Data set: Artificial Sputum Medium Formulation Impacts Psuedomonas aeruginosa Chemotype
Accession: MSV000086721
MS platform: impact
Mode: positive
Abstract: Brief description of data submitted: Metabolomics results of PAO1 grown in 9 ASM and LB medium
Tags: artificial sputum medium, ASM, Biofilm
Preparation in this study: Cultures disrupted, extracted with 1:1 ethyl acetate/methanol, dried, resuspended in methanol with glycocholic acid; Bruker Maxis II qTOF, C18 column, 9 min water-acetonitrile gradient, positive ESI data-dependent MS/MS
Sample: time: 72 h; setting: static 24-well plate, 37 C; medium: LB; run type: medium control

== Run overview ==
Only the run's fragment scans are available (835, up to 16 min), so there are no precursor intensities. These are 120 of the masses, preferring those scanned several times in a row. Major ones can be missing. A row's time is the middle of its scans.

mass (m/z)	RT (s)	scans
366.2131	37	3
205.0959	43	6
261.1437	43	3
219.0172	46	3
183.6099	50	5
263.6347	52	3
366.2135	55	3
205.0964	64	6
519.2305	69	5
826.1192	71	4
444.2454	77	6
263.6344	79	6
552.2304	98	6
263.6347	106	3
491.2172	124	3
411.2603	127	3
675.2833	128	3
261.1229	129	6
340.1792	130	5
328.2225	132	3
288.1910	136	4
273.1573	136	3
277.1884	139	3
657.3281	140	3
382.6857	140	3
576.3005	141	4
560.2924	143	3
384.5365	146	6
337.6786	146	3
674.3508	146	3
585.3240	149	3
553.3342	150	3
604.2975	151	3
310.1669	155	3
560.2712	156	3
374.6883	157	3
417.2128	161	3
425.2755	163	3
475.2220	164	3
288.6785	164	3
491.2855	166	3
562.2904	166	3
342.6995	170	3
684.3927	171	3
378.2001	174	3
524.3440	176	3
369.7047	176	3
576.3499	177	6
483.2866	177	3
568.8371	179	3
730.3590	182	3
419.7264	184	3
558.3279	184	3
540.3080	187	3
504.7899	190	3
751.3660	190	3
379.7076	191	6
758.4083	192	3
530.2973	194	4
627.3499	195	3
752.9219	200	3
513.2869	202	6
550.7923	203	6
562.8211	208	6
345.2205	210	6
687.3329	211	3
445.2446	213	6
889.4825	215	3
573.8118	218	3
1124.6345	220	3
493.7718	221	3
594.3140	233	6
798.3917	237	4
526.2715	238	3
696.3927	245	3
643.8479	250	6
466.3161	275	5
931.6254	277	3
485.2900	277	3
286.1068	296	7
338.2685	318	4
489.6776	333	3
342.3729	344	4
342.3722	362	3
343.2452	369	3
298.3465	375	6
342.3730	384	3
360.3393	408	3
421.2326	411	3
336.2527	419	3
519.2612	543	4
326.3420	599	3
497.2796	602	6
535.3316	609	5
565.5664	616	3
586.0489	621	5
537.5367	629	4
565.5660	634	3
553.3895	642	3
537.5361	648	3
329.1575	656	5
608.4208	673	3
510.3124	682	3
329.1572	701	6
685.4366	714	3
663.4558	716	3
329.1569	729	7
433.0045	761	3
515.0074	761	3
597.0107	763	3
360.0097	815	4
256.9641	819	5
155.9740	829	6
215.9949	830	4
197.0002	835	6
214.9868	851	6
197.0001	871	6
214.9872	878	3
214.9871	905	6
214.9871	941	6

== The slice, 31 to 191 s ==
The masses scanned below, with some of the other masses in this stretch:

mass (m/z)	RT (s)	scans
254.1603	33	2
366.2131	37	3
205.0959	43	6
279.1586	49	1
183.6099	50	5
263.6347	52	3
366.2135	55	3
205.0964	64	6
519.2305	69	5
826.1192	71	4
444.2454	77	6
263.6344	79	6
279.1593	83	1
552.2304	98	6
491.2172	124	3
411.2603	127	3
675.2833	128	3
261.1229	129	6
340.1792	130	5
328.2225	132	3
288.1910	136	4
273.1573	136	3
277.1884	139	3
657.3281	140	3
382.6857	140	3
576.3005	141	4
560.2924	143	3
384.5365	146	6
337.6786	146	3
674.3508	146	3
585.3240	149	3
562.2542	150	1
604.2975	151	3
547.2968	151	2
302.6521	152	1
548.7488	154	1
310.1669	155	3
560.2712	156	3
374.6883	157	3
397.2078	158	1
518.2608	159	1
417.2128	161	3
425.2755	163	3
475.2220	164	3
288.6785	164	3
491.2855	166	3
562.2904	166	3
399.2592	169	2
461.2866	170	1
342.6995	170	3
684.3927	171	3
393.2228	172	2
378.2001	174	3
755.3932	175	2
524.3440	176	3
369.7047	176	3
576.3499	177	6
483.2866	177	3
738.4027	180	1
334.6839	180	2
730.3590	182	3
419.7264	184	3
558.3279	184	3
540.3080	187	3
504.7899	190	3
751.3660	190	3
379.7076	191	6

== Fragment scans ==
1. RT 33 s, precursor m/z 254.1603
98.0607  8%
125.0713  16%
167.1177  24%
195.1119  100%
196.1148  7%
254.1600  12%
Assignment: The ion is C11H20N5O2+. (p = 1.00).
Annotated peaks: 98.0607 C5H8NO+; 125.0713 C6H9N2O+; 167.1177 C9H15N2O+ loss of C2H5N3O; 195.1119 C10H15N2O2+ loss of CH5N3; 254.1600 C11H20N5O2+ (precursor)

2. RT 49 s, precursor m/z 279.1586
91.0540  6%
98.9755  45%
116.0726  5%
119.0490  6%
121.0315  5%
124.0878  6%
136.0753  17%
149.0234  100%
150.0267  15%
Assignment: Likely formula C16H22O4 ([M+H]+, ion C16H23O4+). (p = 0.99). Class: Benzene and substituted derivatives.
Annotated peaks: 91.0540 C7H7+; 119.0490 C8H7O+; 149.0234 C8H5O3+
Ranked candidates for C16H22O4 [M+H]+: Dibutyl phthalate, CCCCOC(=O)c1ccccc1C(=O)OCCCC 0.10; 2-O-butan-2-yl 1-O-butyl benzene-1,2-dicarboxylate, CCCCOC(=O)c1ccccc1C(=O)OC(C)CC 0.05; other 0.85

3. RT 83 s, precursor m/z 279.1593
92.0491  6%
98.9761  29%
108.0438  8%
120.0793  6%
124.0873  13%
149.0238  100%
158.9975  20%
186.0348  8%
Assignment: Likely formula C16H22O4 ([M+H]+, ion C16H23O4+). (p = 0.90).
Annotated peaks: 149.0238 C8H5O3+
Ranked candidates for C16H22O4 [M+H]+: Dibutyl phthalate, CCCCOC(=O)c1ccccc1C(=O)OCCCC 0.10; Diisobutyl phthalate, CC(C)COC(=O)c1ccccc1C(=O)OCC(C)C 0.04; other 0.86

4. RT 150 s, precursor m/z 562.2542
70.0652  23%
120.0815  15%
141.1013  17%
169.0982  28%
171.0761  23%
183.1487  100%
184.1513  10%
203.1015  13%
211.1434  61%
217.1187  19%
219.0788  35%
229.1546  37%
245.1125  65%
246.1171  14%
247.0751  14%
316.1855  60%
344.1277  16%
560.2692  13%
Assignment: Small ions: 120.0815 C8H10N+, 70.0652 C4H8N+. Possible markers: 120.0815 (phenylalanine immonium), 70.0652 (proline immonium).

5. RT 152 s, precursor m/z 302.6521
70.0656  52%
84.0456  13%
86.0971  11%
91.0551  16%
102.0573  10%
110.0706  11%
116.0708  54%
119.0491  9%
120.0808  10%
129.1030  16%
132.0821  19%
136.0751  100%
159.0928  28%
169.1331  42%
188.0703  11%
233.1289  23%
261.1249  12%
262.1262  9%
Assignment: Small ions: 91.0551 C7H7+, 86.0971 C5H12N+, 70.0656 C4H8N+. Possible markers: 91.0551 (benzyl or tropylium), 70.0656 (proline immonium).

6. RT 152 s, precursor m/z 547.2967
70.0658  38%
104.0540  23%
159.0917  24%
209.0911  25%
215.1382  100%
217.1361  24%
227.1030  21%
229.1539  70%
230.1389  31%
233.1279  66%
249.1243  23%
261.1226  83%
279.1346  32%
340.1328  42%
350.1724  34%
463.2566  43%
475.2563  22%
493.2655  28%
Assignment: Mass differences fit 3 H2O to 493.2655. Small ions: 70.0658 C4H8N+. Possible markers: 70.0658 (proline immonium).

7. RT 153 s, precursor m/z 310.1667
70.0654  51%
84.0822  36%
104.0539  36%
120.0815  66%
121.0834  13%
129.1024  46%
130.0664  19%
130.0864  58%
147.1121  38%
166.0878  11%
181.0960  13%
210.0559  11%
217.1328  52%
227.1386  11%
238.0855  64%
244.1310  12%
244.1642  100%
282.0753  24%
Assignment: Small ions: 120.0815 C8H10N+, 70.0654 C4H8N+. Possible markers: 120.0815 (phenylalanine immonium), 70.0654 (proline immonium).

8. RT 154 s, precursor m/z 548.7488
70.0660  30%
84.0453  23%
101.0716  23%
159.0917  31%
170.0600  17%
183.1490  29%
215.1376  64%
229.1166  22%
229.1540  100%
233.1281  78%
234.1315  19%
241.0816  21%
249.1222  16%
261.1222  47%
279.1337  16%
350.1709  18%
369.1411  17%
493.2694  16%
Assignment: Small ions: 101.0716 C4H9N2O+, 84.0453 C4H6NO+, 70.0660 C4H8N+. Possible markers: 84.0453 (glutamate or glutamine fragment), 70.0660 (proline immonium).

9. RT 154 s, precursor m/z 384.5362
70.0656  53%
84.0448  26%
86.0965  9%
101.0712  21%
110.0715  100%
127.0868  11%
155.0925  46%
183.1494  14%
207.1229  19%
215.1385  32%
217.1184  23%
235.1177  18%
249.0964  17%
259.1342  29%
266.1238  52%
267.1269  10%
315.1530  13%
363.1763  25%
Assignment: Small ions: 101.0712 C4H9N2O+, 86.0965 C5H12N+, 84.0448 C4H6NO+, 70.0656 C4H8N+. Possible markers: 84.0448 (glutamate or glutamine fragment), 70.0656 (proline immonium).

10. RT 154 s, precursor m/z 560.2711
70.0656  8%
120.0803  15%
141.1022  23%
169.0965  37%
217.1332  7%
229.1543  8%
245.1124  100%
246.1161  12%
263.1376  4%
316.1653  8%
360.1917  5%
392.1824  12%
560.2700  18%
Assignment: Likely CC(N)C(=O)N1CCCC1C(=O)NC(Cc1ccccc1)C(=O)N1CCCC1C(=O)NC(CCC(=O)O)C(=O)O or a close isomer (C27H37N5O8, [M+H]+). (p = 0.77).
Annotated peaks: 70.0656 C4H8N+; 120.0803 C8H10N+; 141.1022 C7H13N2O+; 169.0965 C8H13N2O2+; 217.1332 C13H17N2O+; 229.1543 C11H21N2O3+; 245.1124 C10H17N2O5+; 263.1376 C14H19N2O3+; 316.1653 C17H22N3O3+; 360.1917 C19H26N3O4+; 560.2700 C27H38N5O8+ (precursor)

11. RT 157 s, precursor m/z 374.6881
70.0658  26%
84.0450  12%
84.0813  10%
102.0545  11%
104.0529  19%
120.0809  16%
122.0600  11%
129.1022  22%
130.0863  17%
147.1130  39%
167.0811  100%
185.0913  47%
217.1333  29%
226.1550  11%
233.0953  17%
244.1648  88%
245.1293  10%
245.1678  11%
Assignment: Small ions: 120.0809 C8H10N+, 102.0545 C4H8NO2+, 84.0813 C5H10N+, 84.0450 C4H6NO+, 70.0658 C4H8N+. Possible markers: 120.0809 (phenylalanine immonium), 70.0658 (proline immonium).

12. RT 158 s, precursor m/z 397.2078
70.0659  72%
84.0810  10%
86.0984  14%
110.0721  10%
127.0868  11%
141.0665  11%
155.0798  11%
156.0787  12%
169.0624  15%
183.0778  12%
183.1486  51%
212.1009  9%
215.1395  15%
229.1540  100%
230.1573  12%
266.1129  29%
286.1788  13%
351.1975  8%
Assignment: Likely formula C18H28N4O6 ([M+H]+, ion C18H29N4O6+). (p = 0.89). Class: Polypeptides.
Annotated peaks: 70.0659 C4H8N+; 84.0810 C5H10N+; 127.0868 C6H11N2O+; 141.0665 C6H9N2O2+; 155.0798 C7H11N2O2+; 183.1486 C10H19N2O+; 212.1009 C9H14N3O3+; 215.1395 C10H19N2O3+; 229.1540 C11H21N2O3+; 266.1129 C12H16N3O4+
Ranked candidates for C18H28N4O6 [M+H]+: CCC(C)C(NC(=O)C1CCCN1C(=O)CNC(=O)C1CCC(=O)N1)C(=O)O (in silico) 0.08; CC(C)CC(NC(=O)C1CCCN1C(=O)CNC(=O)C1CCC(=O)N1)C(=O)O (in silico) 0.04; other 0.88

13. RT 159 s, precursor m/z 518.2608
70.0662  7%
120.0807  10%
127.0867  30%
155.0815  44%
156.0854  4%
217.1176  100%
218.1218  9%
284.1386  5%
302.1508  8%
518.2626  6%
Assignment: Likely formula C25H35N5O7 ([M+H]+, ion C25H36N5O7+). (p = 0.99).
Annotated peaks: 70.0662 C4H8N+; 120.0807 C8H10N+; 127.0867 C6H11N2O+; 155.0815 C7H11N2O2+; 217.1176 C9H17N2O4+; 284.1386 C16H18N3O2+; 518.2626 C25H36N5O7+ (precursor)
Ranked candidates for C25H35N5O7 [M+H]+: CC(O)C(NC(=O)C1CCCN1C(=O)C(Cc1ccccc1)NC(=O)C1CCCN1C(=O)CN)C(=O)O (in silico) 0.19; CC(O)C(NC(=O)C(Cc1ccccc1)NC(=O)C1CCCN1C(=O)CN)C(=O)N1CCCC1C(=O)O (in silico) 0.03; other 0.78

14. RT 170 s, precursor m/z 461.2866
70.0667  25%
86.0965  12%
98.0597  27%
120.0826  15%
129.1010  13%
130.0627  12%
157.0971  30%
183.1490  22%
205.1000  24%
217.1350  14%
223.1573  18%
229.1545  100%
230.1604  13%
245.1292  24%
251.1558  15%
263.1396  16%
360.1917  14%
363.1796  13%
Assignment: Small ions: 86.0965 C5H12N+.

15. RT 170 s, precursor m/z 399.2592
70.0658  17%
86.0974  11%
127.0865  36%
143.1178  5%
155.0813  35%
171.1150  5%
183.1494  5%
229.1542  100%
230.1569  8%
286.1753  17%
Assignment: Likely formula C19H34N4O5 ([M+H]+, ion C19H35N4O5+). (p = 0.97).
Annotated peaks: 70.0658 C4H8N+; 86.0974 C5H12N+; 127.0865 C6H11N2O+; 143.1178 C7H15N2O+; 155.0813 C7H11N2O2+; 183.1494 C10H19N2O+; 229.1542 C11H21N2O3+; 286.1753 C13H24N3O4+
Ranked candidates for C19H34N4O5 [M+H]+: CC(C)CC(N)C(=O)NCC(=O)N1CCCC1C(=O)NC(CC(C)C)C(=O)O (in silico) 0.04; CCC(C)C(NC(=O)C1CCCN1C(=O)CNC(=O)C(N)CC(C)C)C(=O)O (in silico) 0.03; CCC(C)C(N)C(=O)NCC(=O)N1CCCC1C(=O)NC(CC(C)C)C(=O)O (in silico) 0.03; other 0.90

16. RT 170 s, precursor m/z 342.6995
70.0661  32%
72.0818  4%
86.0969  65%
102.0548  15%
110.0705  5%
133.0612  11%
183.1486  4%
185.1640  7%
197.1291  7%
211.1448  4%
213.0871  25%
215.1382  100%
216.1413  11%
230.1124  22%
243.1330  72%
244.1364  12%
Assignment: Small ions: 102.0548 C4H8NO2+, 86.0969 C5H12N+, 70.0661 C4H8N+. Possible markers: 86.0969 (leucine or isoleucine immonium), 70.0661 (proline immonium).

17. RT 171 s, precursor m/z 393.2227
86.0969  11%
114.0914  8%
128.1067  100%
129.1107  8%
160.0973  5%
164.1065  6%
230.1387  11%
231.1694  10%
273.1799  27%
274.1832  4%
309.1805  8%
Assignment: Likely formula C17H32N2O8 ([M+H]+, ion C17H33N2O8+). (p = 0.85).
Annotated peaks: 86.0969 C5H12N+; 114.0914 C6H12NO+; 128.1067 C7H14NO+; 160.0973 C7H14NO3+; 164.1065 C10H14NO+; 230.1387 C11H20NO4+; 231.1694 C11H23N2O3+; 273.1799 C13H25N2O4+; 309.1805 C16H25N2O4+

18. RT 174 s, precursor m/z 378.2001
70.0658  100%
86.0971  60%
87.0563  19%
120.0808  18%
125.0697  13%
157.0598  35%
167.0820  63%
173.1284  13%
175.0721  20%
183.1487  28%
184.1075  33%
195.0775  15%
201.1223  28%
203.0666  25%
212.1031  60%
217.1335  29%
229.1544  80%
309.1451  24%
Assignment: Ion formula probably C19H28N3O5+. This spectrum alone may not be enough to confirm it. (p = 0.55).
Annotated peaks: 70.0658 C4H8N+; 86.0971 C5H12N+; 87.0563 C3H7N2O+; 120.0808 C8H10N+; 125.0697 C6H9N2O+; 157.0598 C6H9N2O3+; 167.0820 C8H11N2O2+; 173.1284 C8H17N2O2+; 175.0721 C6H11N2O4+; 183.1487 C10H19N2O+; 184.1075 C8H14N3O2+; 195.0775 C9H11N2O3+; 201.1223 C9H17N2O3+; 203.0666 C7H11N2O5+; 212.1031 C9H14N3O3+; 217.1335 C13H17N2O+; 229.1544 C11H21N2O3+; 309.1451 C15H21N2O5+ loss of C4H7N
Ranked candidates for C19H27N3O5 [M+H]+: Tyr-Pro-Val, CC(C)C(NC(=O)C1CCCN1C(=O)C(N)Cc1ccc(O)cc1)C(=O)O 0.33; other 0.67

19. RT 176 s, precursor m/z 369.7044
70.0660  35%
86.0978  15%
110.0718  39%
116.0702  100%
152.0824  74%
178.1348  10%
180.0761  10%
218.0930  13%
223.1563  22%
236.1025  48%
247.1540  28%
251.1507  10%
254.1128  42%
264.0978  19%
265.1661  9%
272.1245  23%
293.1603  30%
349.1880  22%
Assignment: Small ions: 116.0702 C5H10NO2+, 70.0660 C4H8N+. Possible markers: 70.0660 (proline immonium).

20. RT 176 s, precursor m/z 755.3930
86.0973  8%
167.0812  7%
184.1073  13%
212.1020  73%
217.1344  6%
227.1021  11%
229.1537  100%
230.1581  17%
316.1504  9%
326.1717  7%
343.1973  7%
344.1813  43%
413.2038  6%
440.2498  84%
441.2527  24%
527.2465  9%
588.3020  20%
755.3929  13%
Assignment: Likely formula C33H54N8O12 ([M+H]+, ion C33H55N8O12+). (p = 0.78).
Annotated peaks: 86.0973 C5H12N+; 167.0812 C8H11N2O2+; 184.1073 C8H14N3O2+; 212.1020 C9H14N3O3+; 217.1344 C13H17N2O+; 229.1537 C11H21N2O3+; 755.3929 C33H55N8O12+ (precursor)

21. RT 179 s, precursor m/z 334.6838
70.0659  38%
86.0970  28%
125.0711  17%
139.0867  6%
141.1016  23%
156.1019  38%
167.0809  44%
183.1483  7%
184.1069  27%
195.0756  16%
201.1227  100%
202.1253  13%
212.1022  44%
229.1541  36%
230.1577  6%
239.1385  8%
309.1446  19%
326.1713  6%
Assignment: Small ions: 86.0970 C5H12N+, 70.0659 C4H8N+. Possible markers: 86.0970 (leucine or isoleucine immonium), 70.0659 (proline immonium).

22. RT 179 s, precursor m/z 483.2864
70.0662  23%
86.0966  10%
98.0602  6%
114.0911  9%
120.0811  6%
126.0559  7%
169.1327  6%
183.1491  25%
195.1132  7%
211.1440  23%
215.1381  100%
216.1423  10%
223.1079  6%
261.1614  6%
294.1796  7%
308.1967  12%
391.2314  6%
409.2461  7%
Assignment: Small ions: 126.0559 C6H8NO2+, 120.0811 C8H10N+, 86.0966 C5H12N+, 70.0662 C4H8N+. Possible markers: 70.0662 (proline immonium). Candidate ion formulas, none certain: C25H43N2O5S+ 0.08; C28H39N2O5+ 0.08.

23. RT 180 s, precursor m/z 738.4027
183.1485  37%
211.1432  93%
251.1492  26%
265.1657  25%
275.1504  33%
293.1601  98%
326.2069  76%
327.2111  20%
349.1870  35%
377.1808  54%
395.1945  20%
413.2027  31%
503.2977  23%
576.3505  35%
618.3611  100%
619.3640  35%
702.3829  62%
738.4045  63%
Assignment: Likely formula C34H55N7O11 ([M+H]+, ion C34H56N7O11+). (p = 0.78).
Annotated peaks: 183.1485 C10H19N2O+; 211.1432 C11H19N2O2+; 702.3829 C34H52N7O9+ loss of 2 H2O; 738.4045 C34H56N7O11+ (precursor)

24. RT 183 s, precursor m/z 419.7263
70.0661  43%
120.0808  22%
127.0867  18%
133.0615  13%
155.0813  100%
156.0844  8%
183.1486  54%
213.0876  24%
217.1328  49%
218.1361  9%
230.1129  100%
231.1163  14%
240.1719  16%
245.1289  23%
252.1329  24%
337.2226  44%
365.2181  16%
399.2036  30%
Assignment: Small ions: 120.0808 C8H10N+, 70.0661 C4H8N+. Possible markers: 120.0808 (phenylalanine immonium), 70.0661 (proline immonium).

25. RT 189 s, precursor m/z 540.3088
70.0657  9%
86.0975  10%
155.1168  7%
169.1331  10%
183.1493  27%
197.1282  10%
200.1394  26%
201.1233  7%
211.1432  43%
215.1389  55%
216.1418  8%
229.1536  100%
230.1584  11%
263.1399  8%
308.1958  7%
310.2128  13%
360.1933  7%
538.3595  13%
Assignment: Small ions: 86.0975 C5H12N+, 70.0657 C4H8N+.

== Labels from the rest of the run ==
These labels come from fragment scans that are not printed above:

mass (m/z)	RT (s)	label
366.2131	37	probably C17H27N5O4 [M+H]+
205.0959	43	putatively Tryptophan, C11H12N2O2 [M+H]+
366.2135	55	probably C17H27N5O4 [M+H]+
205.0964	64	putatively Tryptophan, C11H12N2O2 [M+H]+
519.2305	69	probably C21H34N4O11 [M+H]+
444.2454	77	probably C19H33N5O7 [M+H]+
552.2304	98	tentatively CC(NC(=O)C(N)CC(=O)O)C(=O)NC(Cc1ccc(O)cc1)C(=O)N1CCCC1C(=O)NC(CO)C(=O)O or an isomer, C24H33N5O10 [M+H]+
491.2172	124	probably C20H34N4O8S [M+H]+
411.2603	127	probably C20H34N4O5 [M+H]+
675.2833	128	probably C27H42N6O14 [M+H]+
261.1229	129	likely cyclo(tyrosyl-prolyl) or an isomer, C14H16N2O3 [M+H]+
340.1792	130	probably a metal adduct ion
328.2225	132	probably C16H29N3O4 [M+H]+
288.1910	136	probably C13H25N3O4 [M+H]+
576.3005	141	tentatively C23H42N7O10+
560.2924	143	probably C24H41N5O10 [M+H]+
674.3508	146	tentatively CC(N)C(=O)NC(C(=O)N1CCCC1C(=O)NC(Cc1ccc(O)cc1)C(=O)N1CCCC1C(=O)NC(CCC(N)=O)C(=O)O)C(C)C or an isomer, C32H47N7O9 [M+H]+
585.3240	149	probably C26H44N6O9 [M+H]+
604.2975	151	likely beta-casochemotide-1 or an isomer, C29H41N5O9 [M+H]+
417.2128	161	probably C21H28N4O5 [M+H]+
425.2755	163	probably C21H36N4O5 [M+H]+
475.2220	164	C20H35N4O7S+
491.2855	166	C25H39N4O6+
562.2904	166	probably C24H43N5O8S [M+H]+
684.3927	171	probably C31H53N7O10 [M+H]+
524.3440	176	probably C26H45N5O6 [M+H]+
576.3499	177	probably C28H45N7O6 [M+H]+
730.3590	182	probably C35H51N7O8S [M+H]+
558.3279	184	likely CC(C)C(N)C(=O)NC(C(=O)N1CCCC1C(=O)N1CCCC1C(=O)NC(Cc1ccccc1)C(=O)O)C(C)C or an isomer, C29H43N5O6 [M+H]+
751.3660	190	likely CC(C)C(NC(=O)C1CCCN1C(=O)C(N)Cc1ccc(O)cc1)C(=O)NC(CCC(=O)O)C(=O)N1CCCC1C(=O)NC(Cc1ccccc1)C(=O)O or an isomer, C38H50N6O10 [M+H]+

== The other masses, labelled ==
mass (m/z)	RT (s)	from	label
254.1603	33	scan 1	C11H20N5O2+
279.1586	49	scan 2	probably C16H22O4 [M+H]+
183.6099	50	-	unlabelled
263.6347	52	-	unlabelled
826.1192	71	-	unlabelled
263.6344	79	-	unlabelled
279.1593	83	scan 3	probably C16H22O4 [M+H]+
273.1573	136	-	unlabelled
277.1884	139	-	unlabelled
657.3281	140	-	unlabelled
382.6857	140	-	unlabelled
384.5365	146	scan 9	unlabelled
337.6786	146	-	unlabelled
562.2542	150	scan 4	unlabelled
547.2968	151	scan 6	unlabelled
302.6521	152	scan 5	unlabelled
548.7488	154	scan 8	unlabelled
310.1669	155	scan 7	unlabelled
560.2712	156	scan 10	likely CC(N)C(=O)N1CCCC1C(=O)NC(Cc1ccccc1)C(=O)N1CCCC1C(=O)NC(CCC(=O)O)C(=O)O or an isomer, C27H37N5O8 [M+H]+
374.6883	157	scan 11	unlabelled
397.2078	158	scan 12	probably C18H28N4O6 [M+H]+
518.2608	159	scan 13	probably C25H35N5O7 [M+H]+
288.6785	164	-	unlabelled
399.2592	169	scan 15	probably C19H34N4O5 [M+H]+
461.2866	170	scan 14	unlabelled
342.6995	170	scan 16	unlabelled
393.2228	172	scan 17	probably C17H32N2O8 [M+H]+
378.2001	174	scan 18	tentatively C19H28N3O5+
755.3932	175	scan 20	probably C33H54N8O12 [M+H]+
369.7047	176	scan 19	unlabelled
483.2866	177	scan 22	unlabelled
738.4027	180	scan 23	probably C34H55N7O11 [M+H]+
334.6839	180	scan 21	unlabelled
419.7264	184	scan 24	unlabelled
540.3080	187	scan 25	unlabelled
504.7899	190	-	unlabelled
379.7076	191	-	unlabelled